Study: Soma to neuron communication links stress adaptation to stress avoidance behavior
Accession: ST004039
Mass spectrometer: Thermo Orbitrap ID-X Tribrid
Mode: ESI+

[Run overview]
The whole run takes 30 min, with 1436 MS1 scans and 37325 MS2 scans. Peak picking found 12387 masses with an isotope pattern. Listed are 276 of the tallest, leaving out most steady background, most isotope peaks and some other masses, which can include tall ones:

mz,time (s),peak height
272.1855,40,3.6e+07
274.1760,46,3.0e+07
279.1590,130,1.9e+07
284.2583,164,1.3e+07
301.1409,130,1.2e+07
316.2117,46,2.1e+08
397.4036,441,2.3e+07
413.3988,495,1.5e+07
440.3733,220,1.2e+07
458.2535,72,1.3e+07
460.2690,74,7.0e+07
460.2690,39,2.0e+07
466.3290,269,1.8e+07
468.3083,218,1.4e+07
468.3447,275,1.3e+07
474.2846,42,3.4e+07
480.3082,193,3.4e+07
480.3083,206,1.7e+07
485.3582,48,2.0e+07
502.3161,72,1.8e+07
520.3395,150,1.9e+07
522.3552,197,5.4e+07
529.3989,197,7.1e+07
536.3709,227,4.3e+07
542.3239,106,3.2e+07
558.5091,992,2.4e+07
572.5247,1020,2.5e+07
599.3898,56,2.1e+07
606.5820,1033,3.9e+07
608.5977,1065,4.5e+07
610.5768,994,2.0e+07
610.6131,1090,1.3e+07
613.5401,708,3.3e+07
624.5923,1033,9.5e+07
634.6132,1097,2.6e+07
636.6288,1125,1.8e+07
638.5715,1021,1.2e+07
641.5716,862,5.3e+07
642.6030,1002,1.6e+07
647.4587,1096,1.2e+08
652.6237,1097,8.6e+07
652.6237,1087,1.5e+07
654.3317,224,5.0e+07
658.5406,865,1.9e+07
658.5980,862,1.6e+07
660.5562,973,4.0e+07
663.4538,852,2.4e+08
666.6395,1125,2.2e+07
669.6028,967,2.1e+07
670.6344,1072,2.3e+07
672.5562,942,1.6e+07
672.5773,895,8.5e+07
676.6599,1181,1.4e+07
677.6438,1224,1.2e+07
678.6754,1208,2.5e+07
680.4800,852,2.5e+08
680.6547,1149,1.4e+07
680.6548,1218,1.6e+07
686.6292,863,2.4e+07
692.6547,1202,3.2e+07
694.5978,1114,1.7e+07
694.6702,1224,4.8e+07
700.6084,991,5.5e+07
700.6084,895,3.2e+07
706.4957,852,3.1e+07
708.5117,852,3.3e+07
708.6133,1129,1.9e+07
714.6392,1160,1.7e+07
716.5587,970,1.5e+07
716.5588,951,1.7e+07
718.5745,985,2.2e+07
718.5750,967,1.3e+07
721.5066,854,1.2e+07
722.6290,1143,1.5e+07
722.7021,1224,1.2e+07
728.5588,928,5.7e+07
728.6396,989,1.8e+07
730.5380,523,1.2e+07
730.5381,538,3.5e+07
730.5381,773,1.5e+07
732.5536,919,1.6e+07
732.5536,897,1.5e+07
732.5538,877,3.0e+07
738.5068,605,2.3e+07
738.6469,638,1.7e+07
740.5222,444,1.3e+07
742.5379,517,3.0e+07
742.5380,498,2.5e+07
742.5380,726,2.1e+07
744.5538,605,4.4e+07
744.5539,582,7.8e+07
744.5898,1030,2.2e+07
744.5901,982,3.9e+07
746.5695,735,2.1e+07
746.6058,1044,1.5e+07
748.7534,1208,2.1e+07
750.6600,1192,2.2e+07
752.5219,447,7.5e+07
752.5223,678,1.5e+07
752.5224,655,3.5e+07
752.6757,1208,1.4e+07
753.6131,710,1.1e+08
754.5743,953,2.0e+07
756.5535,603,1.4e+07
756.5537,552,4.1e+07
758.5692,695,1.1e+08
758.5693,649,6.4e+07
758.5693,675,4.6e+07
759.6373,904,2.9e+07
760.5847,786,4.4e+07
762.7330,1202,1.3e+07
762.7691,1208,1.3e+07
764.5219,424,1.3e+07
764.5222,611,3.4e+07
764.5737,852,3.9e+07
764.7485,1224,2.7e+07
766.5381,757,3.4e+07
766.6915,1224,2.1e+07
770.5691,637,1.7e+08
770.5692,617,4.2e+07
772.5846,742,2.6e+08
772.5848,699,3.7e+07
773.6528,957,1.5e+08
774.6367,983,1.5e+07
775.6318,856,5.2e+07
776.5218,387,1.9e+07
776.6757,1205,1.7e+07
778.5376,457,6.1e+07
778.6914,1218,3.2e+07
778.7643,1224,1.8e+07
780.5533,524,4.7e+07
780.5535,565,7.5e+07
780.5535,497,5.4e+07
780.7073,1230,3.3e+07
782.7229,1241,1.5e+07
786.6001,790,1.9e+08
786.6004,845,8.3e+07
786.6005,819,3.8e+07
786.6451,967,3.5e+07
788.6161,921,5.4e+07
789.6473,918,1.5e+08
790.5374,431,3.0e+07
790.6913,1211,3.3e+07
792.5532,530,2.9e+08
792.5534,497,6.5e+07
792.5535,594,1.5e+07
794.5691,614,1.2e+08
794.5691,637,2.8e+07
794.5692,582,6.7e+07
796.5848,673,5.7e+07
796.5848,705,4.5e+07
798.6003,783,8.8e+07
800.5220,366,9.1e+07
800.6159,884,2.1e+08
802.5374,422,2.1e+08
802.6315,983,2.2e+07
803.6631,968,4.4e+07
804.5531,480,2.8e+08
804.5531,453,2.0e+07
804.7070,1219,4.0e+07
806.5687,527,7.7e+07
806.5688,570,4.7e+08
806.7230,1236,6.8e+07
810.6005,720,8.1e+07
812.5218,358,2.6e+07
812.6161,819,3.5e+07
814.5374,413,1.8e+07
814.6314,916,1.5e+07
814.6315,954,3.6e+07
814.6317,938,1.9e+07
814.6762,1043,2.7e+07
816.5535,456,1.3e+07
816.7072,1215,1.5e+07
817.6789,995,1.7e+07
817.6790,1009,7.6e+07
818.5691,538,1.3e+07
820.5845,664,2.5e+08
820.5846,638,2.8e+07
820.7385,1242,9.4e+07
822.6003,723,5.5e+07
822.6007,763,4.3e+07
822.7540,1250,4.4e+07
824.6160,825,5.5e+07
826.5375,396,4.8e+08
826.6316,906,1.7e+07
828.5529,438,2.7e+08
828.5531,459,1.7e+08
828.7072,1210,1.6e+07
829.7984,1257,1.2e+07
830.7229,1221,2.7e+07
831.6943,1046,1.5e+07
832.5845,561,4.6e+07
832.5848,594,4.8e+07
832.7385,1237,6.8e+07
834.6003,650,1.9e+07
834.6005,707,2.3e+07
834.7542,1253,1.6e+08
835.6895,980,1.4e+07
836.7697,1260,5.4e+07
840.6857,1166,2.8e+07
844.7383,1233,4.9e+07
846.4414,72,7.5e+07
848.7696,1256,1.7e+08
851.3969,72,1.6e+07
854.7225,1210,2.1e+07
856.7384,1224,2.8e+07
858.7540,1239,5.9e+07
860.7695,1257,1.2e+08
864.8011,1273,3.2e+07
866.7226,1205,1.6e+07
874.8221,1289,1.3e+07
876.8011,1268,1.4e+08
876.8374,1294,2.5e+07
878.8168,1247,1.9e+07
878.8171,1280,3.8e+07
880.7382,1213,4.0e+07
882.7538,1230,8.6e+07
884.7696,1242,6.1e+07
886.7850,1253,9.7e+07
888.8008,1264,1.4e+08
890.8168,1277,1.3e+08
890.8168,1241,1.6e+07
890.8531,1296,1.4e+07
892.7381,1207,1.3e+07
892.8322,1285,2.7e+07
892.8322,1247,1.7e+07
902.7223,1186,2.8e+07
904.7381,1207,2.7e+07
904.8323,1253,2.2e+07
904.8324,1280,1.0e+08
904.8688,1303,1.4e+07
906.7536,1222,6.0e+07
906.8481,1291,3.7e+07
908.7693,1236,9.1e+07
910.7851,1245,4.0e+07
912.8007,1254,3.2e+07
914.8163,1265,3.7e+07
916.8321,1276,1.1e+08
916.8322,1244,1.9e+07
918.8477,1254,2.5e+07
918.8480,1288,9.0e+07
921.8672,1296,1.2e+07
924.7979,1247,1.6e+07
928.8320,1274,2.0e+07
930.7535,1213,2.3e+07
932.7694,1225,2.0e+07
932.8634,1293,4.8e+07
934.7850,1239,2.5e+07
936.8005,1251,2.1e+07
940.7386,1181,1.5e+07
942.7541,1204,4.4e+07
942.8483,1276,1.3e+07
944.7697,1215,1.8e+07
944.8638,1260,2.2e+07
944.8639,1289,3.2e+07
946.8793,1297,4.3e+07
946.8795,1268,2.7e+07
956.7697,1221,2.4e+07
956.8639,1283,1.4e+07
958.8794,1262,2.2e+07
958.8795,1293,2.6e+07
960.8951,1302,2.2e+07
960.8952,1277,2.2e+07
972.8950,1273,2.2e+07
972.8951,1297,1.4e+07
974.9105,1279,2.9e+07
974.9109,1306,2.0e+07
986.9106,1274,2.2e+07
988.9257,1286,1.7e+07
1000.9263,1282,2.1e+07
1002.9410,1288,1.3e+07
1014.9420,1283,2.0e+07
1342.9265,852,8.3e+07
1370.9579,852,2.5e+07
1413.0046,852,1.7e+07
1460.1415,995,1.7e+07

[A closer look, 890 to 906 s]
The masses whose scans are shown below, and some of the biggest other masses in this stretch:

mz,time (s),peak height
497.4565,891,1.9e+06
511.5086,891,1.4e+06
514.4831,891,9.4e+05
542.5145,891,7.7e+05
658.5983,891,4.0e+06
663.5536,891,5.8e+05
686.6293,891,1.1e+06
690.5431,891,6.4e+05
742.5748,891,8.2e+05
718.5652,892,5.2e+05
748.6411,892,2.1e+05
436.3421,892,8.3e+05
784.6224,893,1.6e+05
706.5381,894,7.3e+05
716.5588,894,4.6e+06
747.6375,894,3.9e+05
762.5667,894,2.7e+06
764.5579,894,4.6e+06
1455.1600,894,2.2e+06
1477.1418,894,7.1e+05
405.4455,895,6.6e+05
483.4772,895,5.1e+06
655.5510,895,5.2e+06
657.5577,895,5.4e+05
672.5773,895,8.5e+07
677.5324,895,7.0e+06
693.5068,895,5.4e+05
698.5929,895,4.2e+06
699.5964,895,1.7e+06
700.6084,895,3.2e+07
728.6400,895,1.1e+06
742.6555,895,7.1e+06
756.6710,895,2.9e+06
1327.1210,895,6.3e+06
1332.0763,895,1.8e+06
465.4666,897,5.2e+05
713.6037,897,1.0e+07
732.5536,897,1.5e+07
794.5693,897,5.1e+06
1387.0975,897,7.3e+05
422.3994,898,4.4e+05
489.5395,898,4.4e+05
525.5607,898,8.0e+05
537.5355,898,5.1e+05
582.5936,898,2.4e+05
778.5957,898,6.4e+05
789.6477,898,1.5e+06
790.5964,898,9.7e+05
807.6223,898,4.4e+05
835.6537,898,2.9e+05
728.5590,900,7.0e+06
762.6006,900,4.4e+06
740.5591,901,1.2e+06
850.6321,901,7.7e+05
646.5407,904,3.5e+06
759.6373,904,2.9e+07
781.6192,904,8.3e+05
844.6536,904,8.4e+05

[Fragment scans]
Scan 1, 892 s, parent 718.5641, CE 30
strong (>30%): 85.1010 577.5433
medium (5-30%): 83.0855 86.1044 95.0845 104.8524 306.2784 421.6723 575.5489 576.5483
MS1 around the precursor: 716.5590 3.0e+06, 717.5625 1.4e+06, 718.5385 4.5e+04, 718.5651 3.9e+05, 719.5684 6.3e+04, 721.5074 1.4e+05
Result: Neutral losses: C2H8NO4P to 577.5433. By mass alone: 85.1010 C6H13+, 83.0855 C6H11+.

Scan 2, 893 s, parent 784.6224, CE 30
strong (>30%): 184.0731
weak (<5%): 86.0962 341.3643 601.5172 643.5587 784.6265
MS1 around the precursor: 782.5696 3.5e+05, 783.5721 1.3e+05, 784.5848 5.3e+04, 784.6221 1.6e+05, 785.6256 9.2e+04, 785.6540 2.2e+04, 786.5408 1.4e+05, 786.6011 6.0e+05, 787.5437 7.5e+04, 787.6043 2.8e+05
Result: Composition C45H87NO7P+; not identified further. Estimated probability 0.98. Likely class: Glycerophospholipids.
Peak formulas, by exact mass: 784.6265: C45H87NO7P+ precursor; 184.0731: C5H15NO4P+

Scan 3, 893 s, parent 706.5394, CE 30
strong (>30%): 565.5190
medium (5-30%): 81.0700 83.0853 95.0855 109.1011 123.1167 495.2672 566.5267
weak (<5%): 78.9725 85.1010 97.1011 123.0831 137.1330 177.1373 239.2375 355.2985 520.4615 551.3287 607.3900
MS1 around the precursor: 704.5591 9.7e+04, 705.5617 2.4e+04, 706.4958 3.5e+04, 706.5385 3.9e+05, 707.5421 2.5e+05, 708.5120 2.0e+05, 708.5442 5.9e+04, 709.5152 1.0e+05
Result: Fragments are those of a phosphatidylethanolamine. Mass fits PE 33:0, C38H76NO8P, as [M+H]+.
Peak formulas, by exact mass: 565.5190: C36H69O4+ loss of C2H8NO4P; 123.1167: C9H15+; 109.1011: C8H13+; 97.1011: C7H13+; 95.0855: C7H11+; 85.1010: C6H13+; 83.0853: C6H11+; 81.0700: C6H9+

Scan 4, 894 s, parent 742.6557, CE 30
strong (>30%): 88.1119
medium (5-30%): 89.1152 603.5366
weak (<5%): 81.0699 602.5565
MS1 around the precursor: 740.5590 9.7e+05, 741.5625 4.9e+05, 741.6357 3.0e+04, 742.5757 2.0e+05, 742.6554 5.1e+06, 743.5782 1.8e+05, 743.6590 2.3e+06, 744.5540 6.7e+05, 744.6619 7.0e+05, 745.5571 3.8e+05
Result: Precursor ion composition C44H88NO7+; no structure assigned.
Peak formulas, by exact mass: 88.1119: C5H14N+

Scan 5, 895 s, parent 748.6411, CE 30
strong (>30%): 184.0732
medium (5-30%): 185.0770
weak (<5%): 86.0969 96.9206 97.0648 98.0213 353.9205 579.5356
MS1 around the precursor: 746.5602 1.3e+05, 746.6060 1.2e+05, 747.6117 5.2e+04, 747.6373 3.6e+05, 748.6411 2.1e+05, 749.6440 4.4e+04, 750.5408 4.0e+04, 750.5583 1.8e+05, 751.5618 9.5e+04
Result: Probably SM 37:0;O2, C42H87N2O6P, as [M+H]+. What was isolated is the M+1 isotope of that ion. Estimated probability 0.76.

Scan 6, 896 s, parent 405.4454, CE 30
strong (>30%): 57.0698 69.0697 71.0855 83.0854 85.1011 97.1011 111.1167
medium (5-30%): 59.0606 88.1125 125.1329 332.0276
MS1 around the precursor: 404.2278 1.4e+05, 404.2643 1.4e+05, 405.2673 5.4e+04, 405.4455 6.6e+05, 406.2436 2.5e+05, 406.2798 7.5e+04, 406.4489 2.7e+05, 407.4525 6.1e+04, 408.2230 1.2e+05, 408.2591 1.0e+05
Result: Formula only (level 4): ion C29H57+; adduct uncertain.
Peak formulas, by exact mass: 125.1329: C9H17+; 111.1167: C8H15+; 97.1011: C7H13+; 85.1011: C6H13+; 83.0854: C6H11+; 71.0855: C5H11+; 69.0697: C5H9+; 57.0698: C4H9+

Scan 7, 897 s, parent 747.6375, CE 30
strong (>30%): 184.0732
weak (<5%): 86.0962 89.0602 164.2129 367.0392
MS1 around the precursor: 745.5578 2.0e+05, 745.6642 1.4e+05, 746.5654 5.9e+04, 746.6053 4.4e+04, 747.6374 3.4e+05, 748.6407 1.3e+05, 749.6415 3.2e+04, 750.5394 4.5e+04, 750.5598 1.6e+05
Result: [M+H]+ of SM 37:0;O2, C42H87N2O6P (rule-based lipid annotation). Sum composition; the individual chains are not resolved.
Peak formulas, by exact mass: 184.0732: C5H15NO4P+

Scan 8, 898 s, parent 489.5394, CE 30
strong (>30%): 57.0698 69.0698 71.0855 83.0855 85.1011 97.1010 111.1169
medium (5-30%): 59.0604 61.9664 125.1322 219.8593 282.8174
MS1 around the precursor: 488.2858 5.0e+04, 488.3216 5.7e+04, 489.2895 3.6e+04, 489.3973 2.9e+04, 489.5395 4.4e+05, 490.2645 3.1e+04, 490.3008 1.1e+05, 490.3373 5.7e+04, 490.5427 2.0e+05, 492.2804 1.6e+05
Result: Formula only (level 4): ion C35H69+; adduct uncertain.
Peak formulas, by exact mass: 125.1322: C9H17+; 111.1169: C8H15+; 97.1010: C7H13+; 85.1011: C6H13+; 83.0855: C6H11+; 71.0855: C5H11+; 69.0698: C5H9+; 57.0698: C4H9+

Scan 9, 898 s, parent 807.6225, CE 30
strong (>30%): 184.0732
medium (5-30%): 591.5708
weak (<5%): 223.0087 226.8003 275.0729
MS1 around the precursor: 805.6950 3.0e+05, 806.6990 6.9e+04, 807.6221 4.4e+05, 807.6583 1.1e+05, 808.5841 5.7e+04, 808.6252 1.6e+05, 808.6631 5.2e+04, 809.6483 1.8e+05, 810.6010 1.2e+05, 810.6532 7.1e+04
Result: Probably PS O-37:1, C43H84NO9P, as [M+NH4]+. Estimated probability 0.72.
Peak formulas, by exact mass: 591.5708: C39H75O3+; 184.0732: C5H15NO4P+

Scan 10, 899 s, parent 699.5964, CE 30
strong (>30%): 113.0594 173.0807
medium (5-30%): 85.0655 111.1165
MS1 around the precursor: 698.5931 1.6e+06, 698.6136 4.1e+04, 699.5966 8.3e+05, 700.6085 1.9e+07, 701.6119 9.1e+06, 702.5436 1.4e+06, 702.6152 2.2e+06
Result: Best ion formula, uncertain: C41H80NO7+. What was isolated is the M+1 isotope of that ion. Estimated probability 0.59.

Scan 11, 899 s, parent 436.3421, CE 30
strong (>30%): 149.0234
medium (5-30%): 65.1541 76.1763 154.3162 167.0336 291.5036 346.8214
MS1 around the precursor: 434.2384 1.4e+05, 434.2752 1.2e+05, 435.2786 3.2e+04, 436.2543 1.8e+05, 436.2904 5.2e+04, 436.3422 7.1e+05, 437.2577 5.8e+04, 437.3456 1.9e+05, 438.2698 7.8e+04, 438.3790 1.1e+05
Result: Composition C26H46NO4+; not identified further. Estimated probability 0.94. Likely class: Benzene and substituted derivatives.
Candidates for C26H42O4 [M+NH4]+, with the chance of each: Dinonyl phthalate, CCCCCCCCCOC(=O)c1ccccc1C(=O)OCCCCCCCCC (0.18); 2-octadecoxycarbonylbenzoic acid, CCCCCCCCCCCCCCCCCCOC(=O)c1ccccc1C(=O)O (0.06); bis(2-ethylheptyl) benzene-1,2-dicarboxylate, CCCCCC(CC)COC(=O)c1ccccc1C(=O)OCC(CC)CCCCC (0.04); Octyl decyl phthalate, CCCCCCCCCCOC(=O)c1ccccc1C(=O)OCCCCCCCC (0.04); not listed (0.68)
Peak formulas, by exact mass: 167.0336: C8H7O4+; 149.0234: C8H5O3+

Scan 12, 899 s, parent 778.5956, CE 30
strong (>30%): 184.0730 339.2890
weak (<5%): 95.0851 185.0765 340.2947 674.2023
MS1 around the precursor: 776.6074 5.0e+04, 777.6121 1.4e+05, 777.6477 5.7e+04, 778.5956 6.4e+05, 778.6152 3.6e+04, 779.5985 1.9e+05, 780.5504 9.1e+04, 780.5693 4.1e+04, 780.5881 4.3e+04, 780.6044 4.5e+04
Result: Probably PS O-36:0, C42H84NO9P, as [M+H]+. Estimated probability 0.76.
Peak formulas, by exact mass: 339.2890: C21H39O3+; 184.0730: C5H15NO4P+

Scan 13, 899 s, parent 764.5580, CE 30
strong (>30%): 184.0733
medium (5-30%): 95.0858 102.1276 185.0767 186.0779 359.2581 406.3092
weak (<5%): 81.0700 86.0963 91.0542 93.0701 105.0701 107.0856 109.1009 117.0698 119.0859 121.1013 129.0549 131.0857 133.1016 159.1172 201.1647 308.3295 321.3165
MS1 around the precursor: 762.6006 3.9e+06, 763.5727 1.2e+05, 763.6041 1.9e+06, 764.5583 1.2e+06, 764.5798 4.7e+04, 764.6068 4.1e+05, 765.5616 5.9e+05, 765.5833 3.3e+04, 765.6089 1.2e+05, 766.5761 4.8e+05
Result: ether phosphatidylcholine; PC O-36:6; C44H78NO7P; [M+H]+.
Peak formulas, by exact mass: 406.3092: C28H40NO+; 359.2581: C23H35O3+; 184.0733: C5H15NO4P+; 121.1013: C9H13+; 102.1276: C6H16N+; 95.0858: C7H11+; 93.0701: C7H9+

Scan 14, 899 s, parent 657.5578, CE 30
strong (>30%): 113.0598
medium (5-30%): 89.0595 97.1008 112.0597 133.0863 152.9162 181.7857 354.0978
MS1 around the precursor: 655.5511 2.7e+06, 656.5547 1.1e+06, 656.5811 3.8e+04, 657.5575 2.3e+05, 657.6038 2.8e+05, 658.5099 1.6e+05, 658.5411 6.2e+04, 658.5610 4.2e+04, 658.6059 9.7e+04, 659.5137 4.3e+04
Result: By mass alone: 113.0598 C6H9O2+, 97.1008 C7H13+, 89.0595 C4H9O2+. Commonly read as 89.0595 (polyethylene glycol unit), though other structures fit. The spectrum may be mixed.

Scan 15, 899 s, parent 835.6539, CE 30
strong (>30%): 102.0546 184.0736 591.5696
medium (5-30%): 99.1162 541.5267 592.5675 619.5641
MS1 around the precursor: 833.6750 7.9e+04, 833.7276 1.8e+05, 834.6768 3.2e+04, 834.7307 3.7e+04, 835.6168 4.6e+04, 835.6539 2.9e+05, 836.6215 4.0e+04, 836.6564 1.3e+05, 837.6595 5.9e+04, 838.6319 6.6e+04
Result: By mass alone: 102.0546 C4H8NO2+, 99.1162 C7H15+.

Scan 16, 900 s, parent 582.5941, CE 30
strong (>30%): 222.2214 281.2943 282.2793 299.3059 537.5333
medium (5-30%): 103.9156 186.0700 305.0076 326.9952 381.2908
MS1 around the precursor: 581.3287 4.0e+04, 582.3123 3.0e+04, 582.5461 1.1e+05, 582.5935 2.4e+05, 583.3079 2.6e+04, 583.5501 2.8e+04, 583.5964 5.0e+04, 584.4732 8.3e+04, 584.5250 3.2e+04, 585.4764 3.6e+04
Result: Tentatively N-[2-(hexadecanoylamino)ethyl]octadecanamide, CCCCCCCCCCCCCCCCCC(=O)NCCNC(=O)CCCCCCCCCCCCCCC or a related isomer (C36H72N2O2, [M+NH4]+). Estimated probability 0.61.
Peak formulas, by exact mass: 537.5333: C34H69N2O2+ loss of C2H7N; 299.3059: C18H39N2O+; 282.2793: C18H36NO+; 281.2943: C18H37N2+; 222.2214: C15H28N+

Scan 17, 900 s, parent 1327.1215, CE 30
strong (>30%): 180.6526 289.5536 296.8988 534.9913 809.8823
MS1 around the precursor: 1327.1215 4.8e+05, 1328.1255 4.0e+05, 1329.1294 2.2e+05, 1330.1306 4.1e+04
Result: Composition C78H152NO14+; not identified further. This ion alone may not settle the call. Some main peaks are unassigned, so the spectrum may be mixed.

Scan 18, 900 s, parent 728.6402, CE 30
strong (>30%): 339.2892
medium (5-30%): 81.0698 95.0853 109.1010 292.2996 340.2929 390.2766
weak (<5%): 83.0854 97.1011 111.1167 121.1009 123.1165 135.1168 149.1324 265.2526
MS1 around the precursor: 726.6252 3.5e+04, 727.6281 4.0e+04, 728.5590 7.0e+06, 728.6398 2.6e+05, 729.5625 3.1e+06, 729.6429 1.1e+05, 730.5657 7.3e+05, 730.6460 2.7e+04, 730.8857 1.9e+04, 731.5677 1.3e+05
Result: Candidate ion formulas, none certain: C43H86NO7+ 0.93. Under C43H86NO7+: fragments: 339.2892 C21H39O3+, 292.2996 C20H38N+, 135.1168 C10H15+, 121.1009 C9H13+, 109.1010 C8H13+, 97.1011 C7H13+, 95.0853 C7H11+, 83.0854 C6H11+, 81.0698 C6H9+. The spectrum may be mixed.

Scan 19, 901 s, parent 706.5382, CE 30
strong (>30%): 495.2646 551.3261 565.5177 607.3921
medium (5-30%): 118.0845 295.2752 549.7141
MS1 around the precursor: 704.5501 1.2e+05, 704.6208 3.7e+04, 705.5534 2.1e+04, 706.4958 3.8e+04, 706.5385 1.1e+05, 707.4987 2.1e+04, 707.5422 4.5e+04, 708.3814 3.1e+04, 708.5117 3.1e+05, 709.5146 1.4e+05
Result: Level 3: PE 33:0 | C38H76NO8P | [M+H]+.
Peak formulas, by exact mass: 565.5177: C36H69O4+ loss of C2H8NO4P

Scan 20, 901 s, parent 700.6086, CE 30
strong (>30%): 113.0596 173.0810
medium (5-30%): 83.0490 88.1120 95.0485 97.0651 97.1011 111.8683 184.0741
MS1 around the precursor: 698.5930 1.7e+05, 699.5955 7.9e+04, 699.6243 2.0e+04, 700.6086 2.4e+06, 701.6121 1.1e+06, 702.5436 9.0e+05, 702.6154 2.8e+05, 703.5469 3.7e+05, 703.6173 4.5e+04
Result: Composition C41H82NO7+; not identified further. Estimated probability 0.95.
Peak formulas, by exact mass: 173.0810: C8H13O4+; 113.0596: C6H9O2+; 97.1011: C7H13+; 97.0651: C6H9O+; 95.0485: C6H7O+; 83.0490: C5H7O+

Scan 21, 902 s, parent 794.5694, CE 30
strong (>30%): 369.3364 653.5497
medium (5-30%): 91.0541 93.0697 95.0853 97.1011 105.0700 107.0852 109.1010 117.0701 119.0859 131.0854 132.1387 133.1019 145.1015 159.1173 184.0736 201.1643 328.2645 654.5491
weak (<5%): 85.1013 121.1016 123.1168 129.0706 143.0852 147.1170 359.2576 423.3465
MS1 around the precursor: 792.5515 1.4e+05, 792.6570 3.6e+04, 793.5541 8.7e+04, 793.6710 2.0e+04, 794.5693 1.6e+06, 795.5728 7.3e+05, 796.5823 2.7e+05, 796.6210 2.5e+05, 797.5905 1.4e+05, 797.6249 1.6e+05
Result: Composition C45H81NO8P+; not identified further. Estimated probability 1.00. Likely class: Glycerophospholipids.
Peak formulas, by exact mass: 653.5497: C43H73O4+ loss of C2H8NO4P; 423.3465: C26H47O4+; 369.3364: C23H45O3+; 201.1643: C15H21+; 184.0736: C5H15NO4P+; 159.1173: C12H15+; 145.1015: C11H13+; 133.1019: C10H13+; 132.1387: C7H18NO+; 131.0854: C10H11+; 123.1168: C9H15+; 121.1016: C9H13+; 119.0859: C9H11+; 117.0701: C9H9+; 109.1010: C8H13+; 107.0852: C8H11+; 105.0700: C8H9+; 97.1011: C7H13+; 95.0853: C7H11+; 93.0697: C7H9+; 91.0541: C7H7+; 85.1013: C6H13+

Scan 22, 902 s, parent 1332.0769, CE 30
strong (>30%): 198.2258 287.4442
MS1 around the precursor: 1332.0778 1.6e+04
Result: Composition C78H148NaO14+; not identified further. This ion alone may not settle the call. Some main peaks are unassigned, so the spectrum may be mixed.

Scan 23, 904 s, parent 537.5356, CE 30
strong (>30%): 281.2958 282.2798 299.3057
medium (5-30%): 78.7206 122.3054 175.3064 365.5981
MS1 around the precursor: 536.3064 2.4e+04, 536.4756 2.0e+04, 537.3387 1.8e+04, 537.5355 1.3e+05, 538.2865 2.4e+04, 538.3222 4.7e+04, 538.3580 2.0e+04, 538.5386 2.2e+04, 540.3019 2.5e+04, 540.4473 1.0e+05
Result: Composition C34H69N2O2+; not identified further.

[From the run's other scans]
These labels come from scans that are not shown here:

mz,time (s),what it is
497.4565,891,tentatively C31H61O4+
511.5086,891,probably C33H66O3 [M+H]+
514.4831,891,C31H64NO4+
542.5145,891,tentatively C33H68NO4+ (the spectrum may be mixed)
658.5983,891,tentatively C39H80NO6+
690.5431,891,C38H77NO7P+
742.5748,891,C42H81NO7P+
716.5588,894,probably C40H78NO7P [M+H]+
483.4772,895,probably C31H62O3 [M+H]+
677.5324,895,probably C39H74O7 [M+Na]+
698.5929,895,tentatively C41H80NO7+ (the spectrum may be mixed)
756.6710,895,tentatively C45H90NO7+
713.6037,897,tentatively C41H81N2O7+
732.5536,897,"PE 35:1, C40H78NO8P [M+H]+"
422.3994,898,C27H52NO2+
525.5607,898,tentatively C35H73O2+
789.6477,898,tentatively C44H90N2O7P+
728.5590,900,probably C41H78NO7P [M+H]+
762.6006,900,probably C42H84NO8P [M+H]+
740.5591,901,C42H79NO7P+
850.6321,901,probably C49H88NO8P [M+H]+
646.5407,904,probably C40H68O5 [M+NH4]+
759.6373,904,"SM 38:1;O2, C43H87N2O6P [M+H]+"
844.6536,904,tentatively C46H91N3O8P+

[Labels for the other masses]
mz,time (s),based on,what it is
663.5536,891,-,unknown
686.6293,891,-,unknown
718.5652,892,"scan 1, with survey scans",probably an isotope peak of 716.5588
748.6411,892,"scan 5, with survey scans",probably an isotope peak of 747.6375
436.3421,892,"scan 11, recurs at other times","C26H46NO4+ (perhaps background, or a peak's tail)"
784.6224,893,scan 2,C45H87NO7P+
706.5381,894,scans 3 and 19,"PE 33:0, C38H76NO8P [M+H]+"
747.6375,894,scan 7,"SM 37:0;O2, C42H87N2O6P [M+H]+"
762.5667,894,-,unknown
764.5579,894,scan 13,"PC O-36:6, C44H78NO7P [M+H]+"
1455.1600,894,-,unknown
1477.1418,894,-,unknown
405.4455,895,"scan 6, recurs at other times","C29H57+ (perhaps background, or a peak's tail)"
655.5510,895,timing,probably [M+H]+ of the molecule that gives 677.5324 (C39H74O7)
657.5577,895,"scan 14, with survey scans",probably an isotope peak of 655.5510
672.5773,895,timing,probably [M+NH4]+ of the molecule that gives 677.5324 (C39H74O7)
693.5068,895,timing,probably [M+K]+ of the molecule that gives 677.5324 (C39H74O7)
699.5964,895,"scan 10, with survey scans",probably an isotope peak of 698.5929
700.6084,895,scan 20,C41H82NO7+
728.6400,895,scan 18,unknown
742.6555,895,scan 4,C44H88NO7+
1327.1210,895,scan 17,probably C78H152NO14+ (the spectrum may be mixed)
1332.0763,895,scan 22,probably C78H148NaO14+ (the spectrum may be mixed)
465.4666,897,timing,probably [M+H-H2O]+ of the molecule that gives 483.4772 (C31H62O3)
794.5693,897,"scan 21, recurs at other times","C45H81NO8P+ (perhaps background, or a peak's tail)"
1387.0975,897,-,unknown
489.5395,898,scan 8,C35H69+
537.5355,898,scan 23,probably C34H69N2O2+
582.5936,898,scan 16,"tentatively N-[2-(hexadecanoylamino)ethyl]octadecanamide or an isomer, C36H72N2O2 [M+NH4]+, usually a lab contaminant"
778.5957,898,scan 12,"likely PS O-36:0, C42H84NO9P [M+H]+"
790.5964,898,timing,probably [M+H]+ of the molecule that gives 807.6223 (likely PS O-37:1)
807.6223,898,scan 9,"likely PS O-37:1, C43H84NO9P [M+NH4]+"
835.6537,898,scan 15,unknown
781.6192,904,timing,probably [M+Na]+ of the molecule that gives 759.6373 (SM 38:1;O2)

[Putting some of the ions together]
- At 895 s, 4 masses probably come from one molecule, C39H74O7: 677.5324 [M+Na]+, 655.5510 [M+H]+, 672.5773 [M+NH4]+ and 693.5068 [M+K]+.
- At 895 s, 2 masses probably come from one molecule, C31H62O3: 483.4772 [M+H]+ and 465.4666 [M+H-H2O]+.
- At 898 s, 2 masses probably come from one molecule, likely PS O-37:1 (C43H84NO9P): 807.6223 [M+NH4]+ and 790.5964 [M+H]+.
- At 904 s, 2 masses probably come from one molecule, SM 38:1;O2 (C43H87N2O6P): 759.6373 [M+H]+ and 781.6192 [M+Na]+.